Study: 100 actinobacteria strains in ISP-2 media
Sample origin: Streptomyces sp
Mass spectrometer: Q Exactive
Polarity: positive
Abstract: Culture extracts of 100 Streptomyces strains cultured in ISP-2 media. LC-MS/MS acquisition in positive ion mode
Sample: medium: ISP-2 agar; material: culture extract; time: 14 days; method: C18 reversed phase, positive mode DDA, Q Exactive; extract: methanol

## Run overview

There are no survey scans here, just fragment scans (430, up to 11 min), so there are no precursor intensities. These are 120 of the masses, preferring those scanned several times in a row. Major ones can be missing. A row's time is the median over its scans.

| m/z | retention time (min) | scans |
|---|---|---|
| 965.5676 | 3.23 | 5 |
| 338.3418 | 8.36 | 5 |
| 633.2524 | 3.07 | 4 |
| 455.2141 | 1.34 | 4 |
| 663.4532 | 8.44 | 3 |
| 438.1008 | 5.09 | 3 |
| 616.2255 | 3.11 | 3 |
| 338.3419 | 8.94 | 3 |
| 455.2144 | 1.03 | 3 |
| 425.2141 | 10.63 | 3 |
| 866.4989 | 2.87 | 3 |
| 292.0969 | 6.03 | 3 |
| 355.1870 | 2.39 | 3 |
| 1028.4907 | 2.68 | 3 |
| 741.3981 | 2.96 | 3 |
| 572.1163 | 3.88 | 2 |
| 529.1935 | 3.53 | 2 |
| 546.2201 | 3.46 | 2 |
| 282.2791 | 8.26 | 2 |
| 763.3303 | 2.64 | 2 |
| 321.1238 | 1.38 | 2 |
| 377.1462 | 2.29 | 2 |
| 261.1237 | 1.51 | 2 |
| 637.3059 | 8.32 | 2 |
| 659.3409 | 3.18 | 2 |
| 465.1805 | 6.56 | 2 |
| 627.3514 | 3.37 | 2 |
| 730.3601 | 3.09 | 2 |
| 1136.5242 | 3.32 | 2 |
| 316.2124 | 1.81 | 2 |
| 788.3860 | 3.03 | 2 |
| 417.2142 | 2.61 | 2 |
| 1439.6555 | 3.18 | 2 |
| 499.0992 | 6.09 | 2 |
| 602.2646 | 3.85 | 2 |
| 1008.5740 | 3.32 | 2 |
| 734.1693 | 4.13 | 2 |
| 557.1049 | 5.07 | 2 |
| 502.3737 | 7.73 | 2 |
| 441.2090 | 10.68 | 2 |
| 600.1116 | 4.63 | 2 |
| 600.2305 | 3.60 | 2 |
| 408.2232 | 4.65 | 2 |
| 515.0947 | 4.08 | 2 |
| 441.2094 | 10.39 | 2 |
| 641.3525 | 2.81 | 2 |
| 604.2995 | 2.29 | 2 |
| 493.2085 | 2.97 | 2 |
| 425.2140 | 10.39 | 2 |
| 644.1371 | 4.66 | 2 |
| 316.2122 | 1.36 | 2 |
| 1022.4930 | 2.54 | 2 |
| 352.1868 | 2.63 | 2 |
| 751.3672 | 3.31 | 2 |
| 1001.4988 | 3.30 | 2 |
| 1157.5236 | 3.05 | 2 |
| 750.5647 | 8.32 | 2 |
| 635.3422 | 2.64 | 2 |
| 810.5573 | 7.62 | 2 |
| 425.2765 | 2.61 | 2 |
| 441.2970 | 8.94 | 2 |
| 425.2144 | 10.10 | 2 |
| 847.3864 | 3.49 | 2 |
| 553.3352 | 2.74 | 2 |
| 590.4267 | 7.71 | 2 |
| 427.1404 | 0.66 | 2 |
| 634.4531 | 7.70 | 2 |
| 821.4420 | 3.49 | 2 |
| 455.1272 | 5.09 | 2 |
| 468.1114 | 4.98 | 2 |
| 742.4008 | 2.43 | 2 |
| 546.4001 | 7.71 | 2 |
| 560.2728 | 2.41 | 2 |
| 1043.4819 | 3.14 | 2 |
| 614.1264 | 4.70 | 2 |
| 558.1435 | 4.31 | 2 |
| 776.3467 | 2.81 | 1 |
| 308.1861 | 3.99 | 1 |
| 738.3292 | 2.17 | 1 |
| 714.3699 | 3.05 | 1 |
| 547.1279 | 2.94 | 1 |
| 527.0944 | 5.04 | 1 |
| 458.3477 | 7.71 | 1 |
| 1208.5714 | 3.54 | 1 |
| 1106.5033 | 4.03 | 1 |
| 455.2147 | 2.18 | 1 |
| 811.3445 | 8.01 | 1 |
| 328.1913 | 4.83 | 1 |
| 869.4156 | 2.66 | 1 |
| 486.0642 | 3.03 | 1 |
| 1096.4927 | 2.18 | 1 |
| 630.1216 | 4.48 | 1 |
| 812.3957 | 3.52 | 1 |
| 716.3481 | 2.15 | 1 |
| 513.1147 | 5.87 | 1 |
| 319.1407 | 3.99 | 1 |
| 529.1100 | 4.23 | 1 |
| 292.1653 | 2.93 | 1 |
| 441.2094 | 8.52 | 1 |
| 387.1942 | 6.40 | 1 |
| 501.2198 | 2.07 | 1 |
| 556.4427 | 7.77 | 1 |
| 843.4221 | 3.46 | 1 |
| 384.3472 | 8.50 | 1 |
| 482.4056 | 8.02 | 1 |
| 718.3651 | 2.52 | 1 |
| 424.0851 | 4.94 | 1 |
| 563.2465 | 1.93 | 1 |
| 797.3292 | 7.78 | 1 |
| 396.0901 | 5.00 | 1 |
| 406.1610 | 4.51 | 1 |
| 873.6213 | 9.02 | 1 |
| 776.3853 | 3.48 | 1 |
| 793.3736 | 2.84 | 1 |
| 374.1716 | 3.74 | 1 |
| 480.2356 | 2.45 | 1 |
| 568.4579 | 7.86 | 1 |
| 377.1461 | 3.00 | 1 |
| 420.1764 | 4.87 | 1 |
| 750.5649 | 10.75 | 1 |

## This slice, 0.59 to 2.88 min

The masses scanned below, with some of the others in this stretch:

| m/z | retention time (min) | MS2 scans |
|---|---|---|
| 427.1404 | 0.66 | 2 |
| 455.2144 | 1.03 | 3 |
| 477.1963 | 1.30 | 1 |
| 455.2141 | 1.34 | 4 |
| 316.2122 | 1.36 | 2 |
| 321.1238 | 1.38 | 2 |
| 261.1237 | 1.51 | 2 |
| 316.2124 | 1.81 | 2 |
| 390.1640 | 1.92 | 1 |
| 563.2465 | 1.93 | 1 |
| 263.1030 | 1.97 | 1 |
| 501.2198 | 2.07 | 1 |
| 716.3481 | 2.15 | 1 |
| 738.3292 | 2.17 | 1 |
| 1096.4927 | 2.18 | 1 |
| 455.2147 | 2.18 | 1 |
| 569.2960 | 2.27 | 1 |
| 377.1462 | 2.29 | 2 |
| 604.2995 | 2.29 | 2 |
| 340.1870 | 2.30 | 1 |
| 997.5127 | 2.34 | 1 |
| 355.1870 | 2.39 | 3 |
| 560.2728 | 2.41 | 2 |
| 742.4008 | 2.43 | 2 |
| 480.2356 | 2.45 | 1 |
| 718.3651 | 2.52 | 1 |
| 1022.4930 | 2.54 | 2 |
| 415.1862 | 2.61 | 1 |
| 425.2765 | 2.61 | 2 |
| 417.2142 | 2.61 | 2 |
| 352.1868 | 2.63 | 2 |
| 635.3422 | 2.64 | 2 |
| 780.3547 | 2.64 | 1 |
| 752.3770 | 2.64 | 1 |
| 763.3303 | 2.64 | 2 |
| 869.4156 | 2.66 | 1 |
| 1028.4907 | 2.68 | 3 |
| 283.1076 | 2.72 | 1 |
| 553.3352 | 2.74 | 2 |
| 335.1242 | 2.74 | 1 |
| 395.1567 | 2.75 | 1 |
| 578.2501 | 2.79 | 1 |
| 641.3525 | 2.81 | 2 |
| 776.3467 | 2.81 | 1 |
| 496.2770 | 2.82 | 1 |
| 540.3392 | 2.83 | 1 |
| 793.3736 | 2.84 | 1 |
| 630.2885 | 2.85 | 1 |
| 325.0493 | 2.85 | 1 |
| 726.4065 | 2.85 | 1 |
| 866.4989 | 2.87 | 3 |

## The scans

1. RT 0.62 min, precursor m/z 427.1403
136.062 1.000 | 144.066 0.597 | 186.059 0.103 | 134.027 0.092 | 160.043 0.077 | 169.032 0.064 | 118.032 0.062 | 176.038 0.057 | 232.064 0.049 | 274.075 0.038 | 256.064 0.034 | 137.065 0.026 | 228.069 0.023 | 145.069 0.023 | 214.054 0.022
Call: Likely formula C16H22N6O6S ([M+H]+, ion C16H23N6O6S+).
Peaks:
  186.059: C8H12NO2S+
  176.038: C6H10NO3S+
  169.032: C8H9O2S+
  160.043: C6H10NO2S+
  144.066: C6H10NO3+
  136.062: C5H6N5+
  134.027: C4H8NO2S+
  118.032: C4H8NOS+
Possible structures for C16H22N6O6S [M+H]+ (probability):
  CC(=O)NC(CCSCC1OC(n2cnc3c(N)ncnc32)C(O)C1O)C(=O)O (in silico) 21%
  something else 79%

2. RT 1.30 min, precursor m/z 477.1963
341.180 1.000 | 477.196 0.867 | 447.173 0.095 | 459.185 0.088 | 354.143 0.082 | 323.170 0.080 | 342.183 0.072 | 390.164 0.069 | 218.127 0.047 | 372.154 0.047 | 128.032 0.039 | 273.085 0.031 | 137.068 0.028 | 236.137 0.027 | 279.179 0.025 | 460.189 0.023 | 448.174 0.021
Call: Likely formula C20H30N4O8 ([M+Na]+, ion C20H30N4NaO8+). Class: Carboxylic acids and derivatives. This ion alone may not settle the call.
Peaks:
  477.196: C20H30N4NaO8+ precursor
  459.185: C20H28N4NaO7+ loss of H2O
  341.180: C13H26N4NaO5+
  218.127: C10H17N3NaO+

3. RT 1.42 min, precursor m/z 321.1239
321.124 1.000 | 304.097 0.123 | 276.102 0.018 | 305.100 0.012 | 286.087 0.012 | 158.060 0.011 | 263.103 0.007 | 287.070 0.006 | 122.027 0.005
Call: Likely formula C19H16N2O3 ([M+H]+, ion C19H17N2O3+).
Peaks:
  321.124: C19H17N2O3+ precursor
  304.097: C19H14NO3+ loss of NH3
  286.087: C19H12NO2+ loss of H2O + NH3
  276.102: C18H14NO2+ loss of CH3NO
  158.060: C10H8NO+

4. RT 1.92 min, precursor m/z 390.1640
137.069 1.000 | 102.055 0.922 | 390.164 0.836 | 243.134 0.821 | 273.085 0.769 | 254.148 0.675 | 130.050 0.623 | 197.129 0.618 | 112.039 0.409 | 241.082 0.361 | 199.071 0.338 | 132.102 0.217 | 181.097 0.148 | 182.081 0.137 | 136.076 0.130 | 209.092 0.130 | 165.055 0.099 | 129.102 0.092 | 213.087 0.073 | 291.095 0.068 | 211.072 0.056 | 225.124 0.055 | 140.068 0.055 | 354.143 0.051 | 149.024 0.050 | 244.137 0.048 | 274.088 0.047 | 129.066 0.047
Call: Fragments with one fitting formula: 136.076 C8H10NO+, 132.102 C6H14NO2+, 130.050 C5H8NO3+, 129.102 C6H13N2O+, 112.039 C5H6NO2+, 102.055 C4H8NO2+. Ranked ion formulas (unconfirmed): C17H25N3NaO6+, score 0.11.

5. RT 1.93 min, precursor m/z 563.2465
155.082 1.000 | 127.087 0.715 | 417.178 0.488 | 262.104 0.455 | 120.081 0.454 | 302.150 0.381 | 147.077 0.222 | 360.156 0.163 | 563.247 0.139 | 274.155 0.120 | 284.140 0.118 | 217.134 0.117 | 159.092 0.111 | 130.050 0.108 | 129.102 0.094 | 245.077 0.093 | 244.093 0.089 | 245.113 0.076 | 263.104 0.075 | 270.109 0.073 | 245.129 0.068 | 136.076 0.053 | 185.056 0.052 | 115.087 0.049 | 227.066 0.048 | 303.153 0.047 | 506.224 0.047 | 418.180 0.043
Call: Likely formula C25H34N6O9 ([M+H]+, ion C25H35N6O9+).
Peaks:
  563.247: C25H35N6O9+ precursor
  506.224: C23H32N5O8+ loss of C2H3NO
  417.178: C20H25N4O6+
  360.156: C18H22N3O5+
  302.150: C16H20N3O3+
  284.140: C16H18N3O2+
  274.155: C15H20N3O2+
  270.109: C11H16N3O5+
  262.104: C9H16N3O6+
  245.129: C14H17N2O2+
  245.077: C9H13N2O6+
  244.093: C9H14N3O5+
  227.066: C9H11N2O5+
  217.134: C13H17N2O+
  185.056: C7H9N2O4+
  159.092: C10H11N2+
  155.082: C7H11N2O2+
  147.077: C5H11N2O3+
  136.076: C8H10NO+
  130.050: C5H8NO3+
  129.102: C6H13N2O+
  127.087: C6H11N2O+
  120.081: C8H10N+
  115.087: C5H11N2O+
Possible structures for C25H34N6O9 [M+H]+ (probability):
  NCC(=O)N1CCCC1C(=O)NC(Cc1ccccc1)C(=O)NC(CC(=O)O)C(=O)NC(CCC(N)=O)C(=O)O (in silico) 24%
  something else 76%

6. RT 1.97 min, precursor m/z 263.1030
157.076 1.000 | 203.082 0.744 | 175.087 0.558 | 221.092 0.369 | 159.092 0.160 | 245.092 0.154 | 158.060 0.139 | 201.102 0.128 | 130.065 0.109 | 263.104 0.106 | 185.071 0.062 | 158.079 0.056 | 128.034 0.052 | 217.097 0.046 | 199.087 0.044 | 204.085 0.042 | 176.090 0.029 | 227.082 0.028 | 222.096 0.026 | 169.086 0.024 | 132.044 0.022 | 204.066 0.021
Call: Likely formula C13H14N2O4 ([M+H]+, ion C13H15N2O4+).
Peaks:
  263.104: C13H15N2O4+ precursor
  245.092: C13H13N2O3+ loss of H2O
  221.092: C11H13N2O3+ loss of C2H2O
  217.097: C12H13N2O2+ loss of CH2O2
  203.082: C11H11N2O2+ loss of C2H4O2
  201.102: C12H13N2O+ loss of CH2O3
  199.087: C12H11N2O+ loss of CH2O2 + H2O
  185.071: C11H9N2O+ loss of C2H6O3
  175.087: C10H11N2O+ loss of C3H4O3
  159.092: C10H11N2+
  158.060: C10H8NO+
  157.076: C10H9N2+
  130.065: C9H8N+
  128.034: C5H6NO3+
Possible structures for C13H14N2O4 [M+H]+ (probability):
  CC(=O)N1C(C(=O)O)CC2(O)c3ccccc3NC12 40%
  2-acetamido-3-(2-oxo-1,3-dihydroindol-3-yl)propanoic acid, CC(=O)NC(CC1C(=O)Nc2ccccc21)C(=O)O 16%
  something else 44%

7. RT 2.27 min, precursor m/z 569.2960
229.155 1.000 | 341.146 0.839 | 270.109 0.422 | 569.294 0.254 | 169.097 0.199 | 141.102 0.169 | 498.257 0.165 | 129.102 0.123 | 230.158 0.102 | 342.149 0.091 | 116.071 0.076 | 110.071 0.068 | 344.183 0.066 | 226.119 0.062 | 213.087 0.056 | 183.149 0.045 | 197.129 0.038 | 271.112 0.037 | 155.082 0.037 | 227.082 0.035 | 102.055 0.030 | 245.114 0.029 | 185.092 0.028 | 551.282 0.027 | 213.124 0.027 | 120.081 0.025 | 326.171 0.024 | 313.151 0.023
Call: Ion formula probably C30H41N4O7+. This ion alone may not settle the call.
Peaks:
  569.294: C30H41N4O7+ precursor
  344.183: C15H26N3O6+
  341.146: C14H21N4O6+
  270.109: C11H16N3O5+
  229.155: C11H21N2O3+
  226.119: C10H16N3O3+
  213.087: C9H13N2O4+
  183.149: C10H19N2O+
  169.097: C8H13N2O2+
  141.102: C7H13N2O+
  129.102: C6H13N2O+
  116.071: C5H10NO2+
  110.071: C5H8N3+

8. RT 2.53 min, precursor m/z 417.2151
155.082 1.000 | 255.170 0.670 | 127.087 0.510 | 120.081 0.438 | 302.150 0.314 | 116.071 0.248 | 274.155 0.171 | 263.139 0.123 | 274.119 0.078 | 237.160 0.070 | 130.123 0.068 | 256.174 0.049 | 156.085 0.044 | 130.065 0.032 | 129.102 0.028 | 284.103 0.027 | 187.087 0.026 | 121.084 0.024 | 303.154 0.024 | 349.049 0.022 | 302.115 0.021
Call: Likely formula C21H28N4O5 ([M+H]+, ion C21H29N4O5+). Class: Polypeptides.
Peaks:
  302.150: C16H20N3O3+
  274.155: C15H20N3O2+
  274.119: C14H16N3O3+
  263.139: C14H19N2O3+
  255.170: C13H23N2O3+
  237.160: C13H21N2O2+
  155.082: C7H11N2O2+
  130.123: C7H16NO+
  127.087: C6H11N2O+
  120.081: C8H10N+
  116.071: C5H10NO2+
Possible structures for C21H28N4O5 [M+H]+ (probability):
  NCC(=O)N1CCCC1C(=O)NC(Cc1ccccc1)C(=O)N1CCCC1C(=O)O (in silico) 16%
  something else 84%

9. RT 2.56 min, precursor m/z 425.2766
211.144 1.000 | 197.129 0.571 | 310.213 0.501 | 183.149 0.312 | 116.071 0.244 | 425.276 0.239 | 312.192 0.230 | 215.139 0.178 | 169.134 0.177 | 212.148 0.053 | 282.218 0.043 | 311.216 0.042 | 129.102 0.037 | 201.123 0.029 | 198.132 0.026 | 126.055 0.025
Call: Likely formula C21H36N4O5 ([M+H]+, ion C21H37N4O5+).
Peaks:
  425.276: C21H37N4O5+ precursor
  312.192: C15H26N3O4+
  310.213: C16H28N3O3+
  282.218: C15H28N3O2+
  215.139: C10H19N2O3+
  211.144: C11H19N2O2+
  197.129: C10H17N2O2+
  183.149: C10H19N2O+
  169.134: C9H17N2O+
  116.071: C5H10NO2+
Possible structures for C21H36N4O5 [M+H]+ (probability):
  CC(C)CC(N)C(=O)N1CCCC1C(=O)NC(C(=O)N1CCCC1C(=O)O)C(C)C (in silico) 14%
  CCC(C)C(N)C(=O)N1CCCC1C(=O)NC(C(=O)N1CCCC1C(=O)O)C(C)C (in silico) 4%
  something else 82%

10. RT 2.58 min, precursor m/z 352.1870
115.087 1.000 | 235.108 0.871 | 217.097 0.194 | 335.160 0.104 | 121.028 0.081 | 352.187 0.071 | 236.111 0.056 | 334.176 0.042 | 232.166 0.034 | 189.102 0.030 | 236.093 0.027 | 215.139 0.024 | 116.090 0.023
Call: Likely formula C17H25N3O5 ([M+H]+, ion C17H26N3O5+).
Peaks:
  352.187: C17H26N3O5+ precursor
  335.160: C17H23N2O5+ loss of NH3
  334.176: C17H24N3O4+ loss of H2O
  235.108: C12H15N2O3+
  217.097: C12H13N2O2+
  121.028: C7H5O2+
  115.087: C5H11N2O+

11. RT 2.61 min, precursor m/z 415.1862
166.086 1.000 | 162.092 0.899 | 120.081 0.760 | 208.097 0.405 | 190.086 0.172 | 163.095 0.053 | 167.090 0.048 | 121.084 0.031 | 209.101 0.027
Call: The ion is C22H27N2O6+.
Peaks:
  208.097: C11H14NO3+
  190.086: C11H12NO2+
  166.086: C9H12NO2+
  162.092: C10H12NO+
  120.081: C8H10N+

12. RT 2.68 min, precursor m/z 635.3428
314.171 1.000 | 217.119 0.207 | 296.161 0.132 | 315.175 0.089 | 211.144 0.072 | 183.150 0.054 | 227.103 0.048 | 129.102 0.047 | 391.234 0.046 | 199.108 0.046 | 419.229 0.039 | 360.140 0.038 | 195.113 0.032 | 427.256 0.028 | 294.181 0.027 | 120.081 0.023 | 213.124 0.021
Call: Likely formula C30H46N6O9 ([M+H]+, ion C30H47N6O9+). Class: Polypeptides.
Peaks:
  314.171: C14H24N3O5+
  296.161: C14H22N3O4+
  211.144: C11H19N2O2+
  199.108: C9H15N2O3+
  183.150: C10H19N2O+
  129.102: C6H13N2O+
Possible structures for C30H46N6O9 [M+H]+ (probability):
  CC(C)CC(NC(=O)C1CCCN1C(=O)C1CCC(=O)N1)C(=O)N1CCCC1C(=O)N1CCCC1C(=O)NC(C(=O)O)C(C)O (in silico) 13%
  CCC(C)C(NC(=O)C1CCCN1C(=O)C1CCC(=O)N1)C(=O)N1CCCC1C(=O)N1CCCC1C(=O)NC(C(=O)O)C(C)O (in silico) 3%
  something else 84%

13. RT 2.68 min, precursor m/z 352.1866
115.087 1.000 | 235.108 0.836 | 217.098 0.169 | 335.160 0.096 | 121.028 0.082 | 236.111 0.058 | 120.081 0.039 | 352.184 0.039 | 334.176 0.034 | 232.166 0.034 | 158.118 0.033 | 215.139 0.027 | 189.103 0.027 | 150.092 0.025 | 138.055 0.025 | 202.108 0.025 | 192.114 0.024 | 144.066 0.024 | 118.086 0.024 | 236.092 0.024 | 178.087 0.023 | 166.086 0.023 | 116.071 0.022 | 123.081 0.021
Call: Likely formula C17H25N3O5 ([M+H]+, ion C17H26N3O5+).
Peaks:
  352.184: C17H26N3O5+ precursor
  335.160: C17H23N2O5+ loss of NH3
  235.108: C12H15N2O3+
  217.098: C12H13N2O2+
  121.028: C7H5O2+
  115.087: C5H11N2O+

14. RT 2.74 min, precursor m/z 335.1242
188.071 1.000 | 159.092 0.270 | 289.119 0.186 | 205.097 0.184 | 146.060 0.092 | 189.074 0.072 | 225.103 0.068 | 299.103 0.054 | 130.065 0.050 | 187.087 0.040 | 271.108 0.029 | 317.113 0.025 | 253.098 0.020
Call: The ion is C16H19N2O6+. Class: Carboxylic acids and derivatives.
Peaks:
  299.103: C16H15N2O4+ loss of 2 H2O
  289.119: C15H17N2O4+ loss of CH2O2
  225.103: C14H13N2O+
  205.097: C11H13N2O2+
  188.071: C11H10NO2+
  159.092: C10H11N2+
  146.060: C9H8NO+
  130.065: C9H8N+

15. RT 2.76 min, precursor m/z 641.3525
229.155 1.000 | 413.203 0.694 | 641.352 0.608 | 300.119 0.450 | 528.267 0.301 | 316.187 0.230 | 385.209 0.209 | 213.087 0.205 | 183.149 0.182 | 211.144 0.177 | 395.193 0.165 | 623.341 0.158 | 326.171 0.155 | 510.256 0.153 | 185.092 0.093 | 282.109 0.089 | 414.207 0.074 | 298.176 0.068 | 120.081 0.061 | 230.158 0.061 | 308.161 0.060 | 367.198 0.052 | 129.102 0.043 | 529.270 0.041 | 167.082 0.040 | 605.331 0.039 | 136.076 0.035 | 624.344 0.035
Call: Likely formula C29H48N6O10 ([M+H]+, ion C29H49N6O10+).
Peaks:
  641.352: C29H49N6O10+ precursor
  623.341: C29H47N6O9+ loss of H2O
  528.267: C23H38N5O9+
  510.256: C23H36N5O8+
  413.203: C18H29N4O7+
  326.171: C15H24N3O5+
  316.187: C14H26N3O5+
  308.161: C15H22N3O4+
  300.119: C12H18N3O6+
  298.176: C14H24N3O4+
  282.109: C12H16N3O5+
  229.155: C11H21N2O3+
  211.144: C11H19N2O2+
  185.092: C8H13N2O3+
  183.149: C10H19N2O+
  129.102: C6H13N2O+
  120.081: C8H10N+

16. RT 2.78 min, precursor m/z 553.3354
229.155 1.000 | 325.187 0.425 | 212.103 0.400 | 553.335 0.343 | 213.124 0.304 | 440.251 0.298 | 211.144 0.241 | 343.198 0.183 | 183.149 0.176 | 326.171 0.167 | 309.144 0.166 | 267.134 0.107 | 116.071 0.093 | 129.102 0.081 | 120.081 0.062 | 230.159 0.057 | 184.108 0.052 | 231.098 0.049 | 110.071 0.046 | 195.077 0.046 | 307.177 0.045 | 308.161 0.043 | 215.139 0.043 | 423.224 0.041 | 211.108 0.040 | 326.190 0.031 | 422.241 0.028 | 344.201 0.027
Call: Likely formula C26H44N6O7 ([M+H]+, ion C26H45N6O7+).
Peaks:
  553.335: C26H45N6O7+ precursor
  440.251: C20H34N5O6+
  423.224: C20H31N4O6+
  343.198: C15H27N4O5+
  326.171: C15H24N3O5+
  325.187: C15H25N4O4+
  309.144: C15H21N2O5+
  308.161: C15H22N3O4+
  229.155: C11H21N2O3+
  215.139: C10H19N2O3+
  213.124: C10H17N2O3+
  212.103: C9H14N3O3+
  211.144: C11H19N2O2+
  195.077: C9H11N2O3+
  184.108: C8H14N3O2+
  183.149: C10H19N2O+
  129.102: C6H13N2O+
  120.081: C8H10N+
  116.071: C5H10NO2+
  110.071: C5H8N3+

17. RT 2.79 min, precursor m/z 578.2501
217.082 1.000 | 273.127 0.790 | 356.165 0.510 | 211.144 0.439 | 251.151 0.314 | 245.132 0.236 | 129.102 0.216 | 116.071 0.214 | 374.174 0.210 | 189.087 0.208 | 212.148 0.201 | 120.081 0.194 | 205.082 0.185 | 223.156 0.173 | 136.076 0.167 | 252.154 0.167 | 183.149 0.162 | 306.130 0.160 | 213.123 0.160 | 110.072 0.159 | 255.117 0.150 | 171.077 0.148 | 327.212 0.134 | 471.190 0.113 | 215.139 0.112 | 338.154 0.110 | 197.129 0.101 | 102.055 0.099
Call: Fragments with one fitting formula: 136.076 C8H10NO+, 129.102 C6H13N2O+, 120.081 C8H10N+, 116.071 C5H10NO2+, 102.055 C4H8NO2+. Possible markers: 136.076 (tyrosine immonium), 120.081 (phenylalanine immonium).

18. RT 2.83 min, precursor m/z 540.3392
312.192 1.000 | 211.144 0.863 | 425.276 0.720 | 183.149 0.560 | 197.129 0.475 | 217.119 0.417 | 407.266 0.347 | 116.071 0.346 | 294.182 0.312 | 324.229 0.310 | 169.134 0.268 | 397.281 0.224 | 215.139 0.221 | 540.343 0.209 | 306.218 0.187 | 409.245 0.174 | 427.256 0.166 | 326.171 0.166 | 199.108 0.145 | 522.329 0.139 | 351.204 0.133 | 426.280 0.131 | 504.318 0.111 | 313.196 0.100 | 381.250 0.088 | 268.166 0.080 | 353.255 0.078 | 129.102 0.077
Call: Likely formula C26H45N5O7 ([M+H]+, ion C26H46N5O7+).
Peaks:
  540.343: C26H46N5O7+ precursor
  522.329: C26H44N5O6+ loss of H2O
  504.318: C26H42N5O5+ loss of 2 H2O
  427.256: C20H35N4O6+
  425.276: C21H37N4O5+
  409.245: C20H33N4O5+
  407.266: C21H35N4O4+
  397.281: C20H37N4O4+
  381.250: C19H33N4O4+
  351.204: C17H27N4O4+
  326.171: C15H24N3O5+
  324.229: C17H30N3O3+
  312.192: C15H26N3O4+
  306.218: C17H28N3O2+
  294.182: C15H24N3O3+
  268.166: C13H22N3O3+
  217.119: C9H17N2O4+
  215.139: C10H19N2O3+
  211.144: C11H19N2O2+
  199.108: C9H15N2O3+
  197.129: C10H17N2O2+
  183.149: C10H19N2O+
  169.134: C9H17N2O+
  129.102: C6H13N2O+
  116.071: C5H10NO2+

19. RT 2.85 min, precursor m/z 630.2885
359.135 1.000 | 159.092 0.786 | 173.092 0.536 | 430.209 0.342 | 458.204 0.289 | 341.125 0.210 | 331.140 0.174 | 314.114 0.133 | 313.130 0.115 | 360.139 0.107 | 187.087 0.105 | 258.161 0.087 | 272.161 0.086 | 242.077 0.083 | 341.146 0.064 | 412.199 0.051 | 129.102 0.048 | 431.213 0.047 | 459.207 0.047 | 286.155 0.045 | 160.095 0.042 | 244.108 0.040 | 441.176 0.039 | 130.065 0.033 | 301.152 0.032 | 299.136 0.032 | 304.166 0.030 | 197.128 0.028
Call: Likely formula C29H39N7O9 ([M+H]+, ion C29H40N7O9+).
Peaks:
  458.204: C22H28N5O6+
  412.199: C21H26N5O4+
  341.146: C14H21N4O6+
  286.155: C16H20N3O2+
  258.161: C15H20N3O+
  244.108: C13H14N3O2+
  242.077: C9H12N3O5+
  187.087: C11H11N2O+
  173.092: C7H13N2O3+
  159.092: C10H11N2+
  129.102: C6H13N2O+

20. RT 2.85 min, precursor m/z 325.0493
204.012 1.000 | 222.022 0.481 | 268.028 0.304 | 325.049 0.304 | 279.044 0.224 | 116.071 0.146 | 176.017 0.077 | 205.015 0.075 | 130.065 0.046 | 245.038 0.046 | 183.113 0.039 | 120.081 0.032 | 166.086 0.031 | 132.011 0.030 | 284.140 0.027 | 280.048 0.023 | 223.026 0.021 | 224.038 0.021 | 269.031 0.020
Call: Likely formula C13H12N2O6S ([M+H]+, ion C13H13N2O6S+). Class: Carboxylic acids and derivatives.
Peaks:
  325.049: C13H13N2O6S+ precursor
  279.044: C12H11N2O4S+ loss of CH2O2
  268.028: C11H10NO5S+ loss of C2H3NO
  245.038: C12H9N2O2S+ loss of CH4O4
  222.022: C10H8NO3S+
  204.012: C10H6NO2S+
  176.017: C9H6NOS+
  130.065: C9H8N+

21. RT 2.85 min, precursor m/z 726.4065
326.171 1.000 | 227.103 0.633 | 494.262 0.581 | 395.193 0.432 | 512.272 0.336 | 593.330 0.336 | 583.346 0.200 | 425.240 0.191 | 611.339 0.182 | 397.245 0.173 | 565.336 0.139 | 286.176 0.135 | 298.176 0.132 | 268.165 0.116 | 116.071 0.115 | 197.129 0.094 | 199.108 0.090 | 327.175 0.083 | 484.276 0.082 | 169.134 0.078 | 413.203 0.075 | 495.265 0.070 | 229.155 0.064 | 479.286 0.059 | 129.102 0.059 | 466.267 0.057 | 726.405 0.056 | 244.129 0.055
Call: Likely formula C33H55N7O11 ([M+H]+, ion C33H56N7O11+). Class: Polypeptides.
Peaks:
  726.405: C33H56N7O11+ precursor
  512.272: C23H38N5O8+
  268.165: C13H22N3O3+
  229.155: C11H21N2O3+
  199.108: C9H15N2O3+
  197.129: C10H17N2O2+
  169.134: C9H17N2O+
  129.102: C6H13N2O+
  116.071: C5H10NO2+

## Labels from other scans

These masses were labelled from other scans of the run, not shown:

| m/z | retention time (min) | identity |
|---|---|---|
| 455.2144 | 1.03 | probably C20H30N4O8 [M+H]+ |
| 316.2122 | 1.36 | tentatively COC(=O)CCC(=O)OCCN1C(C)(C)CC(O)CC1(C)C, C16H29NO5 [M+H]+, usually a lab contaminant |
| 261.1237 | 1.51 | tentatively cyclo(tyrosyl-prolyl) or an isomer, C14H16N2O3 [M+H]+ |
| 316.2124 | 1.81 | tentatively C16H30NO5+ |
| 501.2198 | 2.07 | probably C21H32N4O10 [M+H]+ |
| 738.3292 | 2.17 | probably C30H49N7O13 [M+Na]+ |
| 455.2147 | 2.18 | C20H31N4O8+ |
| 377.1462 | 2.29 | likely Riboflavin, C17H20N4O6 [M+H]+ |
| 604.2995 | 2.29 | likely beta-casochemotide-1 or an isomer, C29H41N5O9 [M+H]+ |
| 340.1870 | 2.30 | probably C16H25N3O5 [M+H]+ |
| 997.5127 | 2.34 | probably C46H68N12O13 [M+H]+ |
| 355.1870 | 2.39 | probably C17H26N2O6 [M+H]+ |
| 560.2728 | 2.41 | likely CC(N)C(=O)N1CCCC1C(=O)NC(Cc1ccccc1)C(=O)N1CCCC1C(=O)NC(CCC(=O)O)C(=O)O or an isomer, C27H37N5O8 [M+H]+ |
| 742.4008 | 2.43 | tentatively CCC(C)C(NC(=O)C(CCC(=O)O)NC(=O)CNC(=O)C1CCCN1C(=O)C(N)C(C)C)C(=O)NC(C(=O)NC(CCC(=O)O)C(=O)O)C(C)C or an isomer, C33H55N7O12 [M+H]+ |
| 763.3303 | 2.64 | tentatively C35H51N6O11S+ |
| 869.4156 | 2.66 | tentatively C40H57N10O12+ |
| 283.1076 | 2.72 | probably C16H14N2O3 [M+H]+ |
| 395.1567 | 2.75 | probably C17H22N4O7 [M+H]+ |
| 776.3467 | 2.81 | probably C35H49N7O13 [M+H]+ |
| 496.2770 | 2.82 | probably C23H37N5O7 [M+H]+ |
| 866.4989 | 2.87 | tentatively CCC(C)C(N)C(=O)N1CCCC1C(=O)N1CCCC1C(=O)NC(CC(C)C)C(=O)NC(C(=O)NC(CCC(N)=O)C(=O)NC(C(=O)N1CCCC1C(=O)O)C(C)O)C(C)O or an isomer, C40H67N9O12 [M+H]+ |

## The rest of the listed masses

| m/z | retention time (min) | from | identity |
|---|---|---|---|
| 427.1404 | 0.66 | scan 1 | probably C16H22N6O6S [M+H]+ |
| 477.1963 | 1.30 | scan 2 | probably C20H30N4O8 [M+Na]+ |
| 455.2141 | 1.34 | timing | probably [M+H]+ of the molecule that gives 477.1963 (C20H30N4O8) |
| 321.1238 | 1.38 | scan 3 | probably C19H16N2O3 [M+H]+ |
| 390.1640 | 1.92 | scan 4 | unknown |
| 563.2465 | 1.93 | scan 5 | probably C25H34N6O9 [M+H]+ |
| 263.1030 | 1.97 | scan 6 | probably C13H14N2O4 [M+H]+ |
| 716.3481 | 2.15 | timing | probably [M+H]+ of the molecule that gives 738.3292 (C30H49N7O13) |
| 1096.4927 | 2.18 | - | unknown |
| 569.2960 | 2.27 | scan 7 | tentatively C30H41N4O7+ |
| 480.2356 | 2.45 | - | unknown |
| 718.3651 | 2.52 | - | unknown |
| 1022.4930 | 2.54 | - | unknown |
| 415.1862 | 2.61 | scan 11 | C22H27N2O6+ |
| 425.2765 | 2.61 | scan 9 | probably C21H36N4O5 [M+H]+ |
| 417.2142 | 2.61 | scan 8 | probably C21H28N4O5 [M+H]+ |
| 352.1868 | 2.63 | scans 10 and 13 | probably C17H25N3O5 [M+H]+ |
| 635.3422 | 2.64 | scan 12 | probably C30H46N6O9 [M+H]+ |
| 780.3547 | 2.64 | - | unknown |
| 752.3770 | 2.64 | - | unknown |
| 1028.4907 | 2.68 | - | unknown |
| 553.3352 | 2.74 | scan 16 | probably C26H44N6O7 [M+H]+ |
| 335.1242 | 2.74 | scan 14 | C16H19N2O6+ |
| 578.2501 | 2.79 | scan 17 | unknown |
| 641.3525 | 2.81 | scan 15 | probably C29H48N6O10 [M+H]+ |
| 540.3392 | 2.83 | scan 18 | probably C26H45N5O7 [M+H]+ |
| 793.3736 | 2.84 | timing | probably [M+NH4]+ of the molecule that gives 776.3467 (C35H49N7O13) |
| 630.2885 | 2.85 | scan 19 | probably C29H39N7O9 [M+H]+ |
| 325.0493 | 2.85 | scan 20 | probably C13H12N2O6S [M+H]+ |
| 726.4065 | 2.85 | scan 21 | probably C33H55N7O11 [M+H]+ |

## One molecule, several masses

- At 1.30 min, 2 masses probably come from one molecule, C20H30N4O8: 477.1963 [M+Na]+ and 455.2141 [M+H]+.
- At 2.17 min, 2 masses probably come from one molecule, C30H49N7O13: 738.3292 [M+Na]+ and 716.3481 [M+H]+.
- At 2.81 min, 2 masses probably come from one molecule, C35H49N7O13: 776.3467 [M+H]+ and 793.3736 [M+NH4]+.